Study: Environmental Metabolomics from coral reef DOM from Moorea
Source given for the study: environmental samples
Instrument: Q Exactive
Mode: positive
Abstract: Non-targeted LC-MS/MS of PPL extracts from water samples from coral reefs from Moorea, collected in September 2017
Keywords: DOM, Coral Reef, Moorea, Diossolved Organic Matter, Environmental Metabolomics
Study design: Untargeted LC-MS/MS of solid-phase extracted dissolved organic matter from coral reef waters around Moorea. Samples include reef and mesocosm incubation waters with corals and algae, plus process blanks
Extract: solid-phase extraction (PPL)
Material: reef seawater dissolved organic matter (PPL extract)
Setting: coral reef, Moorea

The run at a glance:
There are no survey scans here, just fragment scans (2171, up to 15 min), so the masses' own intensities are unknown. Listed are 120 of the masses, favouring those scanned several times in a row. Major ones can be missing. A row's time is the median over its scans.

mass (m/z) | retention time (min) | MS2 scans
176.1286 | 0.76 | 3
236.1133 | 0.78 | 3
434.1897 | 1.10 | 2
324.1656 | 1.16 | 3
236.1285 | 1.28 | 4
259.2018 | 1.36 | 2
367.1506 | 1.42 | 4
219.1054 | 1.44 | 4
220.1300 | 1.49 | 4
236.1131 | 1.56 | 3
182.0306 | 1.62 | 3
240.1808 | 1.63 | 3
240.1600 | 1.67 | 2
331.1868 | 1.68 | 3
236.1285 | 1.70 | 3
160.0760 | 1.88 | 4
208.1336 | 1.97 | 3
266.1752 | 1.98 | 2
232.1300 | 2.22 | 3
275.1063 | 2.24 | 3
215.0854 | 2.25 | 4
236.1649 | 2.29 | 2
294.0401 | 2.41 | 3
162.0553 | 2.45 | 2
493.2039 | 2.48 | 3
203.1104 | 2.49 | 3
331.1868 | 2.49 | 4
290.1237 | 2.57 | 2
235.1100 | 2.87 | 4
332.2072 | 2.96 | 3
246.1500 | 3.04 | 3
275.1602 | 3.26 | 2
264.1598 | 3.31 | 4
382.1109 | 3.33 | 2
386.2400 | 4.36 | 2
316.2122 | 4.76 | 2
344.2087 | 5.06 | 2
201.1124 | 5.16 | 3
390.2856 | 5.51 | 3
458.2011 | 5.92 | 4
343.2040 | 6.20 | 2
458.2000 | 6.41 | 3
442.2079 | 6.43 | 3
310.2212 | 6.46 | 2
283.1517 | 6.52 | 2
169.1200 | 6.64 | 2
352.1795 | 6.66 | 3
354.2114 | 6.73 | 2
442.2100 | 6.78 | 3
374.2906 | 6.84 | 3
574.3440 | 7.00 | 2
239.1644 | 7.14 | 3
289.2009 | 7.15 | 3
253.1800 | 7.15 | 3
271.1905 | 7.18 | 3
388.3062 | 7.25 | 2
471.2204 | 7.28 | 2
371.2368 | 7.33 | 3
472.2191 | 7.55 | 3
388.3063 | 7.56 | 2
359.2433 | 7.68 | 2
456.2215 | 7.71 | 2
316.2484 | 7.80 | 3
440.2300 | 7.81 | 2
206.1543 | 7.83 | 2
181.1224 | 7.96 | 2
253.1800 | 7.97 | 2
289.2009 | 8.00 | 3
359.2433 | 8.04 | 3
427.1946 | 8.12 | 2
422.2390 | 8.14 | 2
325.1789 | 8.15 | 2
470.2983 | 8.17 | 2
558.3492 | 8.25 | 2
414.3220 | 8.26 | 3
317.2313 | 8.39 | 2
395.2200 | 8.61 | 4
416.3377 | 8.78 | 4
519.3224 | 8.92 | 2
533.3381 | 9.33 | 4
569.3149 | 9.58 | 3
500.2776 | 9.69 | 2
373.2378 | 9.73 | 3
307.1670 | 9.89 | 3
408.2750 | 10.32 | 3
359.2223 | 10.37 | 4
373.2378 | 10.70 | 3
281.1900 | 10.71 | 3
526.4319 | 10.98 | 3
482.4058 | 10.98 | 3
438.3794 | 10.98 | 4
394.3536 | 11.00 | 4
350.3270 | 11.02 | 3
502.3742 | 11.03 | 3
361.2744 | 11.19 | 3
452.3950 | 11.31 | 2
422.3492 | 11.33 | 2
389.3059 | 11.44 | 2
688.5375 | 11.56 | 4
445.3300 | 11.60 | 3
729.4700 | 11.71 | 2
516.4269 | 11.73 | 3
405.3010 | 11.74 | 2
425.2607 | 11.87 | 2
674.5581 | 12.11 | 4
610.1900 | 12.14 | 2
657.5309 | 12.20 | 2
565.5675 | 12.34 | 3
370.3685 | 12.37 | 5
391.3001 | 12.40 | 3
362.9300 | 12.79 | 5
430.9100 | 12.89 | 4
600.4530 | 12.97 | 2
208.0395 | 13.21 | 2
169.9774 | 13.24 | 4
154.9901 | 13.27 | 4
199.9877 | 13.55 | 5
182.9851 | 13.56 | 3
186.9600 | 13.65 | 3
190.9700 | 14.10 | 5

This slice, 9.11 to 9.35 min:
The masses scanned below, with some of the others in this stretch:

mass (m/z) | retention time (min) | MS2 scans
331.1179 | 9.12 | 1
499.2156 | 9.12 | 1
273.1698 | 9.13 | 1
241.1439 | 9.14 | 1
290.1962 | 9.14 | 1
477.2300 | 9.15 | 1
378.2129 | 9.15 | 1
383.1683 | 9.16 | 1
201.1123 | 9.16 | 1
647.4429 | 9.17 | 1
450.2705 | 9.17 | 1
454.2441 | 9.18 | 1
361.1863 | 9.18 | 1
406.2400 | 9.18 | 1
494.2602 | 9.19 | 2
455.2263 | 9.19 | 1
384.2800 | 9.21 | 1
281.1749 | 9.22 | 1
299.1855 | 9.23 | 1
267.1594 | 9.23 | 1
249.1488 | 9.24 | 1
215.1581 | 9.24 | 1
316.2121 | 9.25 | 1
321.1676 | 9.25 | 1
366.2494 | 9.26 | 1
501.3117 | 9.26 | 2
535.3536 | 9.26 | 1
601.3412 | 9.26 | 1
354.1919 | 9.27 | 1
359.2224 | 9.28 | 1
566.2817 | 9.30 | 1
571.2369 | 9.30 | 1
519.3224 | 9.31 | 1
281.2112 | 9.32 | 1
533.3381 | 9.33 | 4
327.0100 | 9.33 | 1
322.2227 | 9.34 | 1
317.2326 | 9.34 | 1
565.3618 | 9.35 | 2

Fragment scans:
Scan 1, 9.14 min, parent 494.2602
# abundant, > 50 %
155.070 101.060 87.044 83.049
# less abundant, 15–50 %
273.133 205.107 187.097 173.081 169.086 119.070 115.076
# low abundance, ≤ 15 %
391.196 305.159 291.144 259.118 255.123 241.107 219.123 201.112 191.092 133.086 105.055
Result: C22H40NO11+; most likely C22H36O11 as [M+NH4]+. No structure assigned. Confidence 1.00. Class: Carboxylic acids and derivatives.
Peak formulas, by exact mass: 305.159 C14H25O7+ | 291.144 C13H23O7+ | 273.133 C13H21O6+ | 259.118 C12H19O6+ | 255.123 C13H19O5+ | 241.107 C12H17O5+ | 219.123 C10H19O5+ | 205.107 C9H17O5+ | 201.112 C10H17O4+ | 191.092 C8H15O5+ | 187.097 C9H15O4+ | 173.081 C8H13O4+ | 169.086 C9H13O3+ | 155.070 C8H11O3+ | 119.070 C5H11O3+ | 115.076 C6H11O2+ | 105.055 C4H9O3+ | 101.060 C5H9O2+ | 87.044 C4H7O2+ | 83.049 C5H7O+

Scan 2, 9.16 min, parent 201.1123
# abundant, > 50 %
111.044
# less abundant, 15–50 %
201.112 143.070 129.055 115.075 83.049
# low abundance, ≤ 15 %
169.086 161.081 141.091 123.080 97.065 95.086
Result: Composition C10H17O4+; not identified further. Confidence 1.00.
Peak formulas, by exact mass: 201.112 C10H17O4+ (precursor) | 169.086 C9H13O3+ | 161.081 C7H13O4+ | 143.070 C7H11O3+ | 129.055 C6H9O3+ | 115.075 C6H11O2+ | 111.044 C6H7O2+ | 97.065 C6H9O+ | 83.049 C5H7O+

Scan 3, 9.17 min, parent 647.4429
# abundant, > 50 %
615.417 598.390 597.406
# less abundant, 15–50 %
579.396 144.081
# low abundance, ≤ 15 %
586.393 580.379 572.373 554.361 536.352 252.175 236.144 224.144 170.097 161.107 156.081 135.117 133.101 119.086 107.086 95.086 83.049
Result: Neutral losses: CH4O to 615.417. Low-mass fragments fit 144.081 C10H10N+, 135.117 C10H15+. Candidate ion formulas, none certain: C40H59N2O5+ 0.43. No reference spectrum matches.

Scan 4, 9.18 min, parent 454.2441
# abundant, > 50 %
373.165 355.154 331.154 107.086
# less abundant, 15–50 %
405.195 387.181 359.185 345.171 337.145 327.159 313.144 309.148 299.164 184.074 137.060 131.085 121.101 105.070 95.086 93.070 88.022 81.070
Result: Low-mass fragments fit 131.085 C10H11+, 121.101 C9H13+, 107.086 C8H11+, 105.070 C8H9+, 95.086 C7H11+, 93.070 C7H9+, 81.070 C6H9+. No confident formula. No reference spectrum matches.

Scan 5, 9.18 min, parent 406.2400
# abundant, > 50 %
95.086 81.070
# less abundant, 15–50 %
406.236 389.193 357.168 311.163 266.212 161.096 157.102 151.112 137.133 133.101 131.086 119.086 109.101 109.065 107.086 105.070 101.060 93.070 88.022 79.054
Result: Low-mass fragments fit 157.102 C12H13+, 151.112 C10H15O+, 137.133 C10H17+, 133.101 C10H13+, 131.086 C10H11+, 119.086 C9H11+, 109.101 C8H13+, 109.065 C7H9O+, 107.086 C8H11+, 105.070 C8H9+, 101.060 C5H9O2+, 95.086 C7H11+, 93.070 C7H9+, 81.070 C6H9+, 79.054 C6H7+. Candidate ion formulas, none certain: C23H36NO3S+ 0.31. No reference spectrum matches.

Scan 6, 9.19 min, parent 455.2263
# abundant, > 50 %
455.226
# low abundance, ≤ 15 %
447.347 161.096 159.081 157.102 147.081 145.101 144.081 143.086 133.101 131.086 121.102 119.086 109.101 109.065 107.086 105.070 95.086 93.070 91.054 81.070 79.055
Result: C21H36NaO9+; most likely C21H36O9 as [M+Na]+. No structure assigned. Another ion of the same compound would help confirm this. Confidence 0.93.
Peak formulas, by exact mass: 455.226 C21H36NaO9+ (precursor) | 161.096 C11H13O+ | 159.081 C11H11O+ | 157.102 C12H13+ | 147.081 C10H11O+ | 145.101 C11H13+ | 143.086 C11H11+ | 133.101 C10H13+ | 131.086 C10H11+ | 121.102 C9H13+ | 119.086 C9H11+ | 109.101 C8H13+ | 109.065 C7H9O+ | 107.086 C8H11+ | 105.070 C8H9+ | 95.086 C7H11+ | 93.070 C7H9+ | 91.054 C7H7+ | 81.070 C6H9+ | 79.055 C6H7+

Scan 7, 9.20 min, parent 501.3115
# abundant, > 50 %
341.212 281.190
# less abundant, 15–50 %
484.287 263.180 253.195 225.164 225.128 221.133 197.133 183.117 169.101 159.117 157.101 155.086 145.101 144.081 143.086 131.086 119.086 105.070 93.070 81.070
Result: Ion formula probably C32H41N2O3+. Confidence 0.56.
Peak formulas, by exact mass: 484.287 C32H38NO3+ | 341.212 C22H29O3+ | 281.190 C20H25O+ | 263.180 C20H23+ | 253.195 C19H25+ | 225.164 C17H21+ | 225.128 C16H17O+ | 221.133 C17H17+ | 197.133 C15H17+ | 183.117 C14H15+ | 169.101 C13H13+ | 159.117 C12H15+ | 157.101 C12H13+ | 155.086 C12H11+ | 145.101 C11H13+ | 144.081 C10H10N+ | 143.086 C11H11+ | 131.086 C10H11+ | 119.086 C9H11+ | 105.070 C8H9+ | 93.070 C7H9+ | 81.070 C6H9+

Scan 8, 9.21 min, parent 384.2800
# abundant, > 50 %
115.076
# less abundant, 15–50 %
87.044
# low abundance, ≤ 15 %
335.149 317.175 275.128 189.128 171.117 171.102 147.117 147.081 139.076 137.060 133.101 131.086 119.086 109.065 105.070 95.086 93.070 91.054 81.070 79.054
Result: Low-mass fragments fit 171.102 C9H15O3+, 147.117 C11H15+, 133.101 C10H13+, 131.086 C10H11+, 119.086 C9H11+, 115.076 C6H11O2+, 109.065 C7H9O+, 105.070 C8H9+, 95.086 C7H11+, 93.070 C7H9+, 91.054 C7H7+, 87.044 C4H7O2+, 81.070 C6H9+, 79.054 C6H7+. No confident formula. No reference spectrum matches.

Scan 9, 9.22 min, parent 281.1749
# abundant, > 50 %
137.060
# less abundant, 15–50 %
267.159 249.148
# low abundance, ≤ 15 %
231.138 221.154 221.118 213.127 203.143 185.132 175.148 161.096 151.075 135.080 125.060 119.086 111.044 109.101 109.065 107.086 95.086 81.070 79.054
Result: C16H25O4+; most likely C16H24O4 as [M+H]+. No structure assigned. Confidence 0.86.
Peak formulas, by exact mass: 267.159 C15H23O4+ | 249.148 C15H21O3+ | 231.138 C15H19O2+ | 221.154 C14H21O2+ | 213.127 C15H17O+ | 203.143 C14H19O+ | 185.132 C14H17+ | 175.148 C13H19+ | 137.060 C8H9O2+ | 125.060 C7H9O2+ | 119.086 C9H11+ | 111.044 C6H7O2+ | 107.086 C8H11+ | 81.070 C6H9+

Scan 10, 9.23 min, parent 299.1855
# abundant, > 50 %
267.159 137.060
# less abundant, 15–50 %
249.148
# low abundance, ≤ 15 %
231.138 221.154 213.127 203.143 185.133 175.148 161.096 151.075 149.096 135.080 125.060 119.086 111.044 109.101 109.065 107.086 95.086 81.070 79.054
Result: Composition C16H27O5+; not identified further. Confidence 1.00.
Peak formulas, by exact mass: 267.159 C15H23O4+ | 249.148 C15H21O3+ | 231.138 C15H19O2+ | 221.154 C14H21O2+ | 213.127 C15H17O+ | 203.143 C14H19O+ | 185.133 C14H17+ | 175.148 C13H19+ | 137.060 C8H9O2+ | 125.060 C7H9O2+ | 119.086 C9H11+ | 111.044 C6H7O2+ | 107.086 C8H11+ | 81.070 C6H9+

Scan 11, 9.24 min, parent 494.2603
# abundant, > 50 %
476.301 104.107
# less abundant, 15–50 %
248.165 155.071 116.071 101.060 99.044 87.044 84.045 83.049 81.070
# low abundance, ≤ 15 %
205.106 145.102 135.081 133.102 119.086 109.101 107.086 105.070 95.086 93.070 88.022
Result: Composition C22H40NO11+; not identified further. Confidence 0.96. Class: Carboxylic acids and derivatives. This scan alone may not settle the call.
Peak formulas, by exact mass: 248.165 C15H22NO2+ | 155.071 C8H11O3+ | 145.102 C11H13+ | 135.081 C9H11O+ | 133.102 C10H13+ | 119.086 C9H11+ | 109.101 C8H13+ | 107.086 C8H11+ | 105.070 C8H9+ | 101.060 C5H9O2+ | 99.044 C5H7O2+ | 95.086 C7H11+ | 93.070 C7H9+ | 87.044 C4H7O2+ | 83.049 C5H7O+ | 81.070 C6H9+

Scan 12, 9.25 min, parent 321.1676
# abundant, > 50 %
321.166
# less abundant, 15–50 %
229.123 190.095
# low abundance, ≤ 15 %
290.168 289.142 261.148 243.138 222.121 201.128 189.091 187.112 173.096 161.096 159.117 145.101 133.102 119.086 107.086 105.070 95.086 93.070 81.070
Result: Ion formula probably C16H26NaO5+. This scan alone may not settle the call. Confidence 0.70.
Peak formulas, by exact mass: 321.166 C16H26NaO5+ (precursor) | 289.142 C15H22NaO4+ | 243.138 C16H19O2+ | 229.123 C15H17O2+ | 201.128 C14H17O+ | 187.112 C13H15O+ | 173.096 C12H13O+ | 161.096 C11H13O+ | 159.117 C12H15+ | 145.101 C11H13+ | 133.102 C10H13+ | 119.086 C9H11+ | 107.086 C8H11+ | 105.070 C8H9+ | 95.086 C7H11+ | 93.070 C7H9+ | 81.070 C6H9+

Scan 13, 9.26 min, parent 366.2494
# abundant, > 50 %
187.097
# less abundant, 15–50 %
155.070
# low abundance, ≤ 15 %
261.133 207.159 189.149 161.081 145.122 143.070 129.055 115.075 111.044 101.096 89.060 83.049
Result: C17H36NO7+; most likely C17H32O7 as [M+NH4]+. No structure assigned. Confidence 0.99.
Ranked candidates for C17H32O7 [M+NH4]+: CCCCOCCOCCOCCOC(=O)CCCCC(=O)OC (in silico) (15%) | other (85%)
Peak formulas, by exact mass: 207.159 C10H23O4+ | 187.097 C9H15O4+ | 161.081 C7H13O4+ | 155.070 C8H11O3+ | 143.070 C7H11O3+ | 115.075 C6H11O2+ | 111.044 C6H7O2+ | 89.060 C4H9O2+

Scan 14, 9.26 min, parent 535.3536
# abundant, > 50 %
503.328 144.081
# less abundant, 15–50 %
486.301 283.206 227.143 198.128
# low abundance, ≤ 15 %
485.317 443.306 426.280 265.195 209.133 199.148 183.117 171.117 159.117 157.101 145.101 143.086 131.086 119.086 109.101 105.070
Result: Ion formula probably C33H47N2O4+. Confidence 0.80.
Peak formulas, by exact mass: 503.328 C32H43N2O3+ | 486.301 C32H40NO3+ | 485.317 C32H41N2O2+ | 443.306 C30H39N2O+ | 426.280 C30H36NO+ | 283.206 C20H27O+ | 265.195 C20H25+ | 227.143 C16H19O+ | 209.133 C16H17+ | 199.148 C15H19+ | 198.128 C14H16N+ | 183.117 C14H15+ | 171.117 C13H15+ | 159.117 C12H15+ | 157.101 C12H13+ | 145.101 C11H13+ | 144.081 C10H10N+ | 143.086 C11H11+ | 131.086 C10H11+ | 119.086 C9H11+ | 109.101 C8H13+ | 105.070 C8H9+

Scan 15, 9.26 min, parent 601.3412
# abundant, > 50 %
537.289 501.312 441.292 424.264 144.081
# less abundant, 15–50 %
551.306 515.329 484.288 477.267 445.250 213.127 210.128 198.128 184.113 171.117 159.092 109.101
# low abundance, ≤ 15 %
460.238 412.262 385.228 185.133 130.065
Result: Low-mass fragments fit 171.117 C13H15+, 159.092 C10H11N2+, 144.081 C10H10N+, 130.065 C9H8N+, 109.101 C8H13+. Candidate ion formulas, none certain: C23H49N6O12+ 0.14. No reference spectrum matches.

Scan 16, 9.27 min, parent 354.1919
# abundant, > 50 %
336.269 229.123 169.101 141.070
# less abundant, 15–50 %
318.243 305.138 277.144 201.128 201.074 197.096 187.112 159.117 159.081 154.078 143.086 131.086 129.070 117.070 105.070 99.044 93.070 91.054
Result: C18H28NO6+; most likely C18H24O6 as [M+NH4]+. No structure assigned. Confidence 0.95.
Peak formulas, by exact mass: 305.138 C17H21O5+ | 277.144 C16H21O4+ | 229.123 C15H17O2+ | 201.128 C14H17O+ | 187.112 C13H15O+ | 169.101 C13H13+ | 159.117 C12H15+ | 159.081 C11H11O+ | 154.078 C12H10+• | 143.086 C11H11+ | 141.070 C11H9+ | 131.086 C10H11+ | 129.070 C10H9+ | 117.070 C9H9+ | 105.070 C8H9+ | 99.044 C5H7O2+ | 93.070 C7H9+ | 91.054 C7H7+

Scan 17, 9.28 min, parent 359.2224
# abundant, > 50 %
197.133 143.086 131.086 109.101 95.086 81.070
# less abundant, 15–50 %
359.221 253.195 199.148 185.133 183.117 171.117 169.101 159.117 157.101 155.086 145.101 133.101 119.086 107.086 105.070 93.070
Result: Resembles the [M+H-H2O]+ spectrum of Iloprost (CC#CCC(C)C(O)C=CC1C(O)CC2CC(=CCCCC(=O)O)CC21, m/z 343.2268); the precursor differs by +O. That gives C22H31O4+. The formula is firmer than the structure.
Peak formulas, by exact mass: 359.221 C22H31O4+ (precursor) | 199.148 C15H19+ | 197.133 C15H17+ | 185.133 C14H17+ | 183.117 C14H15+ | 171.117 C13H15+ | 169.101 C13H13+ | 159.117 C12H15+ | 157.101 C12H13+ | 155.086 C12H11+ | 145.101 C11H13+ | 143.086 C11H11+ | 133.101 C10H13+ | 131.086 C10H11+ | 119.086 C9H11+ | 109.101 C8H13+ | 107.086 C8H11+ | 105.070 C8H9+ | 95.086 C7H11+ | 93.070 C7H9+ | 81.070 C6H9+

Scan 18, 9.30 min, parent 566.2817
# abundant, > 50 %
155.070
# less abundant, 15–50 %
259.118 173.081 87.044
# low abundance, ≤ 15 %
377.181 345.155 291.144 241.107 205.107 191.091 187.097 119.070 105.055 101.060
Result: C25H44NO13+; most likely C25H40O13 as [M+NH4]+. No structure assigned. Confidence 0.99. Class: Carboxylic acids and derivatives.
Ranked candidates for C25H40O13 [M+NH4]+: COC(=O)CC(C)OC(=O)CC(C)OC(=O)CC(C)OC(=O)CC(C)OC(=O)CC(C)OC(=O)CC(C)O (in silico) (16%) | other (84%)
Peak formulas, by exact mass: 377.181 C17H29O9+ | 345.155 C16H25O8+ | 291.144 C13H23O7+ | 259.118 C12H19O6+ | 241.107 C12H17O5+ | 205.107 C9H17O5+ | 187.097 C9H15O4+ | 173.081 C8H13O4+ | 155.070 C8H11O3+ | 119.070 C5H11O3+ | 101.060 C5H9O2+ | 87.044 C4H7O2+

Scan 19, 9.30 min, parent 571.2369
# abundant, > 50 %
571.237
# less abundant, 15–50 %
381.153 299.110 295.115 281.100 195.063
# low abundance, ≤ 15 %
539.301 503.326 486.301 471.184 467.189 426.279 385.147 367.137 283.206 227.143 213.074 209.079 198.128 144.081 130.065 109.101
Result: Appears at about the same time as scan 18, and the two masses fit one molecule, C25H40O13, as [M+NH4]+ there and [M+Na]+ here. So this ion is probably C25H40NaO13+.
Ranked candidates for C25H40O13 [M+Na]+: COC(=O)CC(C)OC(=O)CC(C)OC(=O)CC(C)OC(=O)CC(C)OC(=O)CC(C)OC(=O)CC(C)O (in silico) (18%) | CCC(O)C(=O)OC(CC)C(=O)OC(CC)C(=O)OC(CC)C(=O)OC(CC)C(=O)OC(CC)C(=O)OC (4%) | other (78%)
Peak formulas, by exact mass: 571.237 C25H40NaO13+ (precursor) | 471.184 C20H32NaO11+ | 467.189 C21H32NaO10+ | 385.147 C16H26NaO9+ | 381.153 C17H26NaO8+ | 367.137 C16H24NaO8+ | 299.110 C12H20NaO7+ | 295.115 C13H20NaO6+ | 281.100 C12H18NaO6+ | 227.143 C16H19O+ | 213.074 C8H14NaO5+ | 209.079 C9H14NaO4+ | 195.063 C8H12NaO4+ | 109.101 C8H13+

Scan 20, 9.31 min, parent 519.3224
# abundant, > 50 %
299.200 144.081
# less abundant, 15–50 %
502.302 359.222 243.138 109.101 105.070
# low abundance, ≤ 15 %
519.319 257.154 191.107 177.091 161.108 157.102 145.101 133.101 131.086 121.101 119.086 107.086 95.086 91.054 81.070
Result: C32H43N2O4+; most likely C32H42N2O4 as [M+H]+. No structure assigned. Confidence 0.83.
Peak formulas, by exact mass: 519.319 C32H43N2O4+ (precursor) | 359.222 C22H31O4+ | 299.200 C20H27O2+ | 257.154 C17H21O2+ | 243.138 C16H19O2+ | 191.107 C12H15O2+ | 177.091 C11H13O2+ | 161.108 C10H13N2+ | 157.102 C12H13+ | 145.101 C11H13+ | 144.081 C10H10N+ | 133.101 C10H13+ | 131.086 C10H11+ | 121.101 C9H13+ | 119.086 C9H11+ | 109.101 C8H13+ | 107.086 C8H11+ | 105.070 C8H9+ | 95.086 C7H11+ | 91.054 C7H7+ | 81.070 C6H9+

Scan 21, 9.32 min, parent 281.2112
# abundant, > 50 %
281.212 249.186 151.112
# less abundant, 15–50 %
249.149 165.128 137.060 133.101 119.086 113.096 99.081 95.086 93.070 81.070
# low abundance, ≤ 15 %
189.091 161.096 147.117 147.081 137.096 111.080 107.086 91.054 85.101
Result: C17H29O3+; most likely C17H28O3 as [M+H]+. No structure assigned. Confidence 0.87.
Peak formulas, by exact mass: 281.212 C17H29O3+ (precursor) | 249.186 C16H25O2+ | 165.128 C11H17O+ | 151.112 C10H15O+ | 147.117 C11H15+ | 147.081 C10H11O+ | 137.096 C9H13O+ | 137.060 C8H9O2+ | 133.101 C10H13+ | 119.086 C9H11+ | 113.096 C7H13O+ | 111.080 C7H11O+ | 107.086 C8H11+ | 99.081 C6H11O+ | 95.086 C7H11+ | 93.070 C7H9+ | 91.054 C7H7+ | 85.101 C6H13+ | 81.070 C6H9+

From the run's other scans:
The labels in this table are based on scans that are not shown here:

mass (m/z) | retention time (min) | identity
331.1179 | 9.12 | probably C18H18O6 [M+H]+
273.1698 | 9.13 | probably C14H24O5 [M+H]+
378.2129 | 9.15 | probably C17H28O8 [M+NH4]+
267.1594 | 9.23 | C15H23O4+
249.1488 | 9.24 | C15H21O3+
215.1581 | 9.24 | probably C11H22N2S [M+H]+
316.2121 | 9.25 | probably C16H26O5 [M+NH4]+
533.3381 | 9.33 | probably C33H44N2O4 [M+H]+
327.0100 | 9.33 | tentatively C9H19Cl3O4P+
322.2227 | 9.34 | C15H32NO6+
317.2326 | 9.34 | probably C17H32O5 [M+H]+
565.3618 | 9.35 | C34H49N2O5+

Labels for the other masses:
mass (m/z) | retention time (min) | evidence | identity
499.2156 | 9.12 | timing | probably [M+Na]+ of the molecule that gives 494.2602 (C22H36O11)
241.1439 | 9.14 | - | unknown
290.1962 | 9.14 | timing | probably [M+NH4]+ of the molecule that gives 273.1698 (C14H24O5)
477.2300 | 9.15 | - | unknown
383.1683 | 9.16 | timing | probably [M+Na]+ of the molecule that gives 378.2129 (C17H28O8)
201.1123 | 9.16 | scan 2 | C10H17O4+
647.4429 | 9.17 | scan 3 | unknown
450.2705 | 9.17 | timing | probably [M+NH4]+ of the molecule that gives 455.2263 (C21H36O9)
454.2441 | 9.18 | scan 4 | unknown
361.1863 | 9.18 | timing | probably [M+H]+ of the molecule that gives 378.2129 (C17H28O8)
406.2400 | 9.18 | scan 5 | unknown
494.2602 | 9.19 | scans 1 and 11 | probably C22H36O11 [M+NH4]+
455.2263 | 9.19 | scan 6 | probably C21H36O9 [M+Na]+
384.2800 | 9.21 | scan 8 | unknown
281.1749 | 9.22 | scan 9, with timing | probably [M+H-H2O]+ of the molecule that gives 316.2121 (C16H26O5)
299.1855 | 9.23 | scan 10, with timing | probably [M+H]+ of the molecule that gives 316.2121 (C16H26O5)
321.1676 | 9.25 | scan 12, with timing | probably [M+Na]+ of the molecule that gives 316.2121 (C16H26O5)
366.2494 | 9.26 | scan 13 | probably C17H32O7 [M+NH4]+
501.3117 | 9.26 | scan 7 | tentatively C32H41N2O3+
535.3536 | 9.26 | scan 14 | tentatively C33H47N2O4+
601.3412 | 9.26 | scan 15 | unknown
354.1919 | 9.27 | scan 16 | probably C18H24O6 [M+NH4]+
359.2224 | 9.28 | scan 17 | C22H31O4+
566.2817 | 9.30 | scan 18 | probably C25H40O13 [M+NH4]+
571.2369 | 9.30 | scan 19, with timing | probably [M+Na]+ of the molecule that gives 566.2817 (C25H40O13)
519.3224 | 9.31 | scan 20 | probably C32H42N2O4 [M+H]+
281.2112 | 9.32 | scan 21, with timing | probably [M+H-2H2O]+ of the molecule that gives 317.2326 (C17H32O5)

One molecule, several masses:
- At 9.13 min, 2 masses probably come from one molecule, C14H24O5: 273.1698 [M+H]+ and 290.1962 [M+NH4]+.
- At 9.15 min, 3 masses probably come from one molecule, C17H28O8: 378.2129 [M+NH4]+, 361.1863 [M+H]+ and 383.1683 [M+Na]+.
- At 9.19 min, 2 masses probably come from one molecule, C22H36O11: 494.2602 [M+NH4]+ and 499.2156 [M+Na]+.
- At 9.19 min, 2 masses probably come from one molecule, C21H36O9: 455.2263 [M+Na]+ and 450.2705 [M+NH4]+.
- At 9.25 min, 4 masses probably come from one molecule, C16H26O5: 316.2121 [M+NH4]+, 299.1855 [M+H]+, 321.1676 [M+Na]+ and 281.1749 [M+H-H2O]+.
- At 9.30 min, 2 masses probably come from one molecule, C25H40O13: 566.2817 [M+NH4]+ and 571.2369 [M+Na]+.
- At 9.34 min, 2 masses probably come from one molecule, C17H32O5: 317.2326 [M+H]+ and 281.2112 [M+H-2H2O]+.